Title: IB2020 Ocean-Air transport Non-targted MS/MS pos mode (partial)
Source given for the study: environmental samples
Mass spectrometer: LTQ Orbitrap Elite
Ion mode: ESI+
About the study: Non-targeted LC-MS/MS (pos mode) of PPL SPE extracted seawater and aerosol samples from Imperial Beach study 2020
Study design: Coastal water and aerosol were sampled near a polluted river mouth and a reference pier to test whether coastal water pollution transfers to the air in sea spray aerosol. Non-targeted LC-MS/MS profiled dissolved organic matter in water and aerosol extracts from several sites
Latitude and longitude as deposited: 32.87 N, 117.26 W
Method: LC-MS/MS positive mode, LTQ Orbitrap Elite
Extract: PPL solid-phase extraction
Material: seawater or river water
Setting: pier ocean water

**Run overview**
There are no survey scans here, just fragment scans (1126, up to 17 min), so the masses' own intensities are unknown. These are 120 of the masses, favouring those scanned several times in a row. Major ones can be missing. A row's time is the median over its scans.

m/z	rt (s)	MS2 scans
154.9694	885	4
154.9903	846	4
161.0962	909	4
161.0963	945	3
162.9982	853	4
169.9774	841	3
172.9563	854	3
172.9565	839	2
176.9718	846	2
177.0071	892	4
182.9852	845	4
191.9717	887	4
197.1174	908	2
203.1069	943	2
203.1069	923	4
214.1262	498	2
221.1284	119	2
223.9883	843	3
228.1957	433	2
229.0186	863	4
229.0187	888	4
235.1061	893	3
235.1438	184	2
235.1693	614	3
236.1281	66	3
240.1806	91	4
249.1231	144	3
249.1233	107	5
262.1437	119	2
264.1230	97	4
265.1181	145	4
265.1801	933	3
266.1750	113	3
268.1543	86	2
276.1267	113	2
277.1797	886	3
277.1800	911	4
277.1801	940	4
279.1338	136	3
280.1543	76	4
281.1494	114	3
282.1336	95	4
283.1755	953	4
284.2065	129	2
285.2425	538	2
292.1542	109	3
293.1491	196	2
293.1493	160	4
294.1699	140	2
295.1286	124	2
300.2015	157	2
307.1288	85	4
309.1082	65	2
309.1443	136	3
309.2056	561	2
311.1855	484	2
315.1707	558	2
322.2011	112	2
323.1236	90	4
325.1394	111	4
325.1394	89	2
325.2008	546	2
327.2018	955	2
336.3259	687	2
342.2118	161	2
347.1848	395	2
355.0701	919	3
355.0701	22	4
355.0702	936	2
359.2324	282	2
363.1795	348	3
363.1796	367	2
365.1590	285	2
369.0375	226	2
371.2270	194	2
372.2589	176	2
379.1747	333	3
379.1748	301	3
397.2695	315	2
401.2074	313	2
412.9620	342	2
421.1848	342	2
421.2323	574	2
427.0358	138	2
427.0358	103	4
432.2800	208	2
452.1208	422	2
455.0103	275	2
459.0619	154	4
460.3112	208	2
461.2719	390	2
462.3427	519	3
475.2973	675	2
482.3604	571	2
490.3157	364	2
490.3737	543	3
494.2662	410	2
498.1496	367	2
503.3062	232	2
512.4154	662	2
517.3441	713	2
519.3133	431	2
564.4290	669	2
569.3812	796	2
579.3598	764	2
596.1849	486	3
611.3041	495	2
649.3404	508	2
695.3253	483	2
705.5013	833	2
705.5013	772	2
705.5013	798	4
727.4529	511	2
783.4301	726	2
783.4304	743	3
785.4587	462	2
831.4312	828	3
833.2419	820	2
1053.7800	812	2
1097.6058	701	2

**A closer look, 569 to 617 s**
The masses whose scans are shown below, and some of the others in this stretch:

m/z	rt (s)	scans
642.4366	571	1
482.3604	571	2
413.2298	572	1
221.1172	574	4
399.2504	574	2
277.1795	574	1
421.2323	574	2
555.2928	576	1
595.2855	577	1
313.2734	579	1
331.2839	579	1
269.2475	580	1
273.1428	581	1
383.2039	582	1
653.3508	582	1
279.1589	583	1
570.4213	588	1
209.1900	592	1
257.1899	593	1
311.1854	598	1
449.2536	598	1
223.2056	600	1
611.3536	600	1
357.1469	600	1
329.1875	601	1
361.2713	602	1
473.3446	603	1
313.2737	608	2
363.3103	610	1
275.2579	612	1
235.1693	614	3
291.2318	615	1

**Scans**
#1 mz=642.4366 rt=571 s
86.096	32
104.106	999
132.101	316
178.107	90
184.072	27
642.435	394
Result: Ion formula probably C38H60NO7+.
Peak assignments:
  104.106 = C5H14NO+
  132.101 = C6H14NO2+
  178.107 = C7H16NO4+
  642.435 = C38H60NO7+ (precursor)
Ranked candidates for C38H59NO7 [M+H]+:
  0.14 CCC=CCC=CCC=CCC=CCC=CCC=CCC=CCC=CCCC(=O)OCC(O)COC(OCC[N+](C)(C)C)C(=O)[O-] (in silico)
  0.86 something else

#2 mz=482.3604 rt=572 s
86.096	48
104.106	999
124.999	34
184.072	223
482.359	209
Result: Likely the lipid LPC O-16:0 (C24H52NO6P, [M+H]+).
Peak assignments:
  86.096 = C5H12N+
  104.106 = C5H14NO+
  184.072 = C5H15NO4P+
  482.359 = C24H53NO6P+ (precursor)

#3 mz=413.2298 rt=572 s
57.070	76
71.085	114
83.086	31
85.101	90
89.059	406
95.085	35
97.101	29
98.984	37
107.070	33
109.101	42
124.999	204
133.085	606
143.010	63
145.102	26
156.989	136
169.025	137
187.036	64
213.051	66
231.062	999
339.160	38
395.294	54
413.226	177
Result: Ion formula probably C23H34NaO5+. A better scan would help confirm this.
Peak assignments:
  57.070 = C4H9+
  71.085 = C5H11+
  85.101 = C6H13+
  109.101 = C8H13+
  143.010 = C7H4NaO2+
  169.025 = C9H6NaO2+
  187.036 = C9H8NaO3+
  213.051 = C11H10NaO3+
  231.062 = C11H12NaO4+
  413.226 = C23H34NaO5+ (precursor)

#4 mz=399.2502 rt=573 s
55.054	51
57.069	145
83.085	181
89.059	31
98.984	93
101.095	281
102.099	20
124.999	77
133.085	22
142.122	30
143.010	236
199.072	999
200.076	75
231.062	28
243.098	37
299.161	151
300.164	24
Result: Neutral formula C18H39O7P ([M+H]+); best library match Tri(butoxyethyl)phosphate, SMILES CCCCOCCOP(=O)(OCCOCCCC)OCCOCCCC. Compound class: Organic phosphoric acids and derivatives.
Peak assignments:
  57.069 = C4H9+
  83.085 = C6H11+
  98.984 = H4O4P+
  101.095 = C6H13O+
  124.999 = C2H6O4P+
  143.010 = C2H8O5P+
  199.072 = C6H16O5P+
  243.098 = C8H20O6P+
  299.161 = C12H28O6P+

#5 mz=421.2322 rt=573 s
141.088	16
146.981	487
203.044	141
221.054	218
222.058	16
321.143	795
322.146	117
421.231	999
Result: Comes out with scan 4, and together they fit one molecule, C18H39O7P, as [M+H]+ there and [M+Na]+ here. The ion is then C18H39NaO7P+.
Peak assignments:
  146.981 = C2H5NaO4P+
  203.044 = C6H13NaO4P+
  221.054 = C6H15NaO5P+
  321.143 = C12H27NaO6P+
  421.231 = C18H39NaO7P+ (precursor)
Ranked candidates for C18H39O7P [M+Na]+:
  0.17 Tri(butoxyethyl)phosphate, CCCCOCCOP(=O)(OCCOCCCC)OCCOCCCC
  0.83 something else

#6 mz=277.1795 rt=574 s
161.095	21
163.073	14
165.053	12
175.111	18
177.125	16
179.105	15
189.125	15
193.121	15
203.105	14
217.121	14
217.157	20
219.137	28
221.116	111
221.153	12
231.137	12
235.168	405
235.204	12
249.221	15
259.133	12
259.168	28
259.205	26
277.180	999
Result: Precursor loses C2H2O to 235.168, C4H8 to 221.116. Tentative formulas, best first: C17H25O3+ 0.94. Assuming C17H25O3+: assigned ions: 259.168 C17H23O2+, 235.168 C15H23O2+, 221.116 C13H17O3+, 219.137 C14H19O2+, 217.157 C15H21O+, 175.111 C12H15O+, 161.095 C11H13O+.

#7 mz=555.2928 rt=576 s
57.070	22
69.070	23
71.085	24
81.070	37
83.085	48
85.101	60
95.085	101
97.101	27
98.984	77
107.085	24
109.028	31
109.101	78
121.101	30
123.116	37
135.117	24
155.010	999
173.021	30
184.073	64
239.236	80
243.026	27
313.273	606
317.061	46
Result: Likely the lipid LPI 16:0 (C25H49O12P, [M+H-H2O]+).
Peak assignments:
  83.085 = C6H11+
  85.101 = C6H13+
  95.085 = C7H11+
  98.984 = H4O4P+
  109.101 = C8H13+
  155.010 = C3H8O5P+
  239.236 = C16H31O+
  313.273 = C19H37O3+
  317.061 = C9H18O10P+

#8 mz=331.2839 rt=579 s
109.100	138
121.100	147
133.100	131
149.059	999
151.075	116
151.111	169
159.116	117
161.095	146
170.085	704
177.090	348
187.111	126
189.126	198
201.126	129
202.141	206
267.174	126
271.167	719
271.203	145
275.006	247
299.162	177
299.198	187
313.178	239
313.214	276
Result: Ion formula probably C19H39O4+. This ion alone may not settle the call.

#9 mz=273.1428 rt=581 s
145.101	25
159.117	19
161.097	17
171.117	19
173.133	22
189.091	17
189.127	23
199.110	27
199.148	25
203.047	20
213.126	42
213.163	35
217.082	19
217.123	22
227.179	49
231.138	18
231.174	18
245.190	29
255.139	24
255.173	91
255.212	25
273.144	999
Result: Low-mass fragments fit 145.101 C11H13+.

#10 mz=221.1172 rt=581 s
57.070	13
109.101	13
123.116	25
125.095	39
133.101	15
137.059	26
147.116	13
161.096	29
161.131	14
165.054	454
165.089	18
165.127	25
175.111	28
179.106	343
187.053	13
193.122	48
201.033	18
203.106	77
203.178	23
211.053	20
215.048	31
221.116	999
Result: Composition C13H17O3+; not identified further.
Peak assignments:
  123.116 = C9H15+ loss of C4H2O3
  125.095 = C8H13O+ loss of C5H4O2
  137.059 = C8H9O2+ loss of C5H8O
  161.096 = C11H13O+ loss of C2H4O2
  165.054 = C9H9O3+ loss of C4H8
  165.127 = C11H17O+ loss of C2O2
  175.111 = C12H15O+ loss of CH2O2
  179.106 = C11H15O2+ loss of C2H2O
  193.122 = C12H17O2+ loss of CO
  203.106 = C13H15O2+ loss of H2O
  221.116 = C13H17O3+ (precursor)

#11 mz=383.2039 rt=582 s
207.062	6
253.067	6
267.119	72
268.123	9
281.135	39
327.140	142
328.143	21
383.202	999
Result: Likely Tributyl citrate, CCCCOC(=O)CC(O)(CC(=O)OCCCC)C(=O)OCCCC (C18H32O7, [M+Na]+).
Peak assignments:
  253.067 = C10H14NaO6+
  267.119 = C12H20NaO5+
  281.135 = C13H22NaO5+
  327.140 = C14H24NaO7+ loss of C4H8
  383.202 = C18H32NaO7+ (precursor)
Ranked candidates for C18H32O7 [M+Na]+:
  0.86 Tributyl citrate, CCCCOC(=O)CC(O)(CC(=O)OCCCC)C(=O)OCCCC
  0.06 tris(2-methylpropyl) 2-hydroxypropane-1,2,3-tricarboxylate, CC(C)COC(=O)CC(O)(CC(=O)OCC(C)C)C(=O)OCC(C)C
  0.08 something else

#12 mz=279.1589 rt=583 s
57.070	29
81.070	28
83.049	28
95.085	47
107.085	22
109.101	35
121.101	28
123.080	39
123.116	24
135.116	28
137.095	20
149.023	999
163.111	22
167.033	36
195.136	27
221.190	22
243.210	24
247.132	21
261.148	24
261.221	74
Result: C16H23O4+; most likely C16H22O4 as [M+H]+. No structure assigned. Class: Benzene and substituted derivatives.
Peak assignments:
  95.085 = C7H11+
  149.023 = C8H5O3+

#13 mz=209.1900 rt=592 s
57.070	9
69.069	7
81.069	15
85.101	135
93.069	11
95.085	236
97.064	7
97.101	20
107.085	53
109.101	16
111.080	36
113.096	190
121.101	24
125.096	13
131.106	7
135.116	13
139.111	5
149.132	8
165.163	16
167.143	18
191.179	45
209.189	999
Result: Composition C14H25O+; not identified further.
Peak assignments:
  81.069 = C6H9+
  85.101 = C6H13+
  93.069 = C7H9+
  95.085 = C7H11+
  97.101 = C7H13+
  107.085 = C8H11+
  109.101 = C8H13+
  111.080 = C7H11O+ loss of C7H14
  113.096 = C7H13O+ loss of C7H12
  121.101 = C9H13+ loss of C5H12O
  125.096 = C8H13O+ loss of C6H12
  135.116 = C10H15+ loss of C4H10O
  165.163 = C12H21+ loss of C2H4O
  167.143 = C11H19O+ loss of C3H6
  191.179 = C14H23+ loss of H2O
  209.189 = C14H25O+ (precursor)

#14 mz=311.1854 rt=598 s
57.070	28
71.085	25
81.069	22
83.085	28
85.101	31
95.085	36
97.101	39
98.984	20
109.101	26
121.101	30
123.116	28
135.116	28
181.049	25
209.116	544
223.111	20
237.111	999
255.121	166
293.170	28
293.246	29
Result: C17H27O5+; most likely C17H26O5 as [M+H]+. No structure assigned.
Peak assignments:
  209.116 = C12H17O3+
  237.111 = C13H17O4+ loss of C4H10O
  255.121 = C13H19O5+ loss of C4H8

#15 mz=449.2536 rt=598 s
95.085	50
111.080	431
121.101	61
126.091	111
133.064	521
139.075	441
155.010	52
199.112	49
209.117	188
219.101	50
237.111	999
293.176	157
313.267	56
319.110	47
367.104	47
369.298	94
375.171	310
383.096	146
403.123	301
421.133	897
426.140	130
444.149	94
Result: Low-mass fragments fit 139.075 C8H11O2+, 126.091 C7H12NO+, 111.080 C7H11O+.

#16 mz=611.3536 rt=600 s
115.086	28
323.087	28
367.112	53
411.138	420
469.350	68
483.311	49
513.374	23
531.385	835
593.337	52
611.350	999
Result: Ion formula probably C27H57NaO11P+.
Peak assignments:
  367.112 = C12H25NaO9P+
  411.138 = C14H29NaO10P+
  531.385 = C27H56NaO8+ loss of HPO3
  611.350 = C27H57NaO11P+ (precursor)
Ranked candidates for C27H57O11P [M+Na]+:
  0.14 CCCCCCCCCCCCCOCCOCCOCCOCCOCCOCCOCCOP(=O)(O)O (in silico)
  0.86 something else

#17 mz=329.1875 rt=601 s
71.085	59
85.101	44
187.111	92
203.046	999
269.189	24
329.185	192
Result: Low-mass fragments fit 71.085 C5H11+. Tentative formulas, best first: C17H30O4P+ 0.44; C22H26NaO+ 0.16.

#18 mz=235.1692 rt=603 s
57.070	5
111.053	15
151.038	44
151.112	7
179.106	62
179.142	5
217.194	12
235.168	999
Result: Composition C15H23O2+; not identified further.

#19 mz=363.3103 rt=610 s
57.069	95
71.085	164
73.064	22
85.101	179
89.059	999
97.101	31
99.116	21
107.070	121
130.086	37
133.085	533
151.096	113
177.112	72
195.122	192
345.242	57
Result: [M+H]+ of C20H42O5; a weak lead is 3,6,9,12-Tetraoxatetracosan-1-ol, CCCCCCCCCCCCOCCOCCOCCOCCO or something close to it. Class: Organooxygen compounds.
Peak assignments:
  57.069 = C4H9+
  71.085 = C5H11+
  85.101 = C6H13+
  107.070 = C4H11O3+
  151.096 = C6H15O4+
  195.122 = C8H19O5+

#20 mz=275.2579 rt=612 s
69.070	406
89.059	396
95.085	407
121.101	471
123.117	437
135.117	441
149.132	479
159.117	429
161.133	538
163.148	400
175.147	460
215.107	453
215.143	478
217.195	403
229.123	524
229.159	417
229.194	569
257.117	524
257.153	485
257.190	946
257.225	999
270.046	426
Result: Composition C16H35O3+; not identified further. A better scan would help confirm this.

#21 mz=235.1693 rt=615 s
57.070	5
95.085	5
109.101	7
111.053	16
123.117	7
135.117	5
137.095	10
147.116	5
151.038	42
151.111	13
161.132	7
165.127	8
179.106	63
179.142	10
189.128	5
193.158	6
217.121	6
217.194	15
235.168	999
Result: Ion formula probably C15H23O2+.
Peak assignments:
  57.070 = C4H9+
  95.085 = C7H11+
  109.101 = C8H13+
  123.117 = C9H15+
  135.117 = C10H15+
  137.095 = C9H13O+ loss of C6H10O
  147.116 = C11H15+ loss of C4H8O2
  151.111 = C10H15O+ loss of C5H8O
  161.132 = C12H17+ loss of C3H6O2
  165.127 = C11H17O+ loss of C4H6O
  179.106 = C11H15O2+ loss of C4H8
  179.142 = C12H19O+ loss of C3H4O
  193.158 = C13H21O+ loss of C2H2O
  235.168 = C15H23O2+ (precursor)
Ranked candidates for C15H22O2 [M+H]+:
  0.17 C=CC(C)C1(C)C=C2OC(=O)C(C)(C)C2CC1
  0.03 butyl 4-tert-butylbenzoate, CCCCOC(=O)c1ccc(C(C)(C)C)cc1
  0.80 something else

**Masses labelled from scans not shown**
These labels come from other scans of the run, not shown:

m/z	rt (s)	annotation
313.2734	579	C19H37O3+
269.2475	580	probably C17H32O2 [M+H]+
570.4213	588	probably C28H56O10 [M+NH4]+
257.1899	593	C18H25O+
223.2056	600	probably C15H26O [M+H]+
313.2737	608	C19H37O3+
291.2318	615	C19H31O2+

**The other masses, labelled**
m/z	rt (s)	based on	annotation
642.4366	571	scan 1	tentatively C38H60NO7+
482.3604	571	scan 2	likely LPC O-16:0, C24H52NO6P [M+H]+
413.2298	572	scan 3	tentatively C23H34NaO5+
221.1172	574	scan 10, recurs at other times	C13H17O3+ (perhaps background, or a peak's tail)
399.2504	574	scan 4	putatively Tri(butoxyethyl)phosphate, C18H39O7P [M+H]+, usually a lab contaminant
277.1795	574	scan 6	not assigned
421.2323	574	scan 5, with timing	probably [M+Na]+ of the molecule that gives 399.2504 (putatively Tri(butoxyethyl)phosphate), usually a lab contaminant
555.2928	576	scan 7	likely LPI 16:0, C25H49O12P [M+H-H2O]+
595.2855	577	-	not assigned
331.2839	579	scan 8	tentatively C19H39O4+
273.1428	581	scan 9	not assigned
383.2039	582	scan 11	likely Tributyl citrate, C18H32O7 [M+Na]+, usually a lab contaminant
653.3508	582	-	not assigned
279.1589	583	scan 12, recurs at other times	probably C16H22O4 [M+H]+ (perhaps background, or a peak's tail)
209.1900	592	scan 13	C14H25O+
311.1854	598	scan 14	probably C17H26O5 [M+H]+
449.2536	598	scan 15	not assigned
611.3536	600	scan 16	tentatively C27H57NaO11P+
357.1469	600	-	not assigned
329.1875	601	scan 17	not assigned
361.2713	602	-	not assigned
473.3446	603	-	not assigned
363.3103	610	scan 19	tentatively 3,6,9,12-Tetraoxatetracosan-1-ol or an isomer, C20H42O5 [M+H]+, usually a lab contaminant
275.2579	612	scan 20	probably C16H35O3+
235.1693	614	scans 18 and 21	probably C15H23O2+

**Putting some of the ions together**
- At 574 s, 2 masses probably come from one molecule, putatively Tri(butoxyethyl)phosphate (C18H39O7P), usually a lab contaminant: 399.2504 [M+H]+ and 421.2323 [M+Na]+.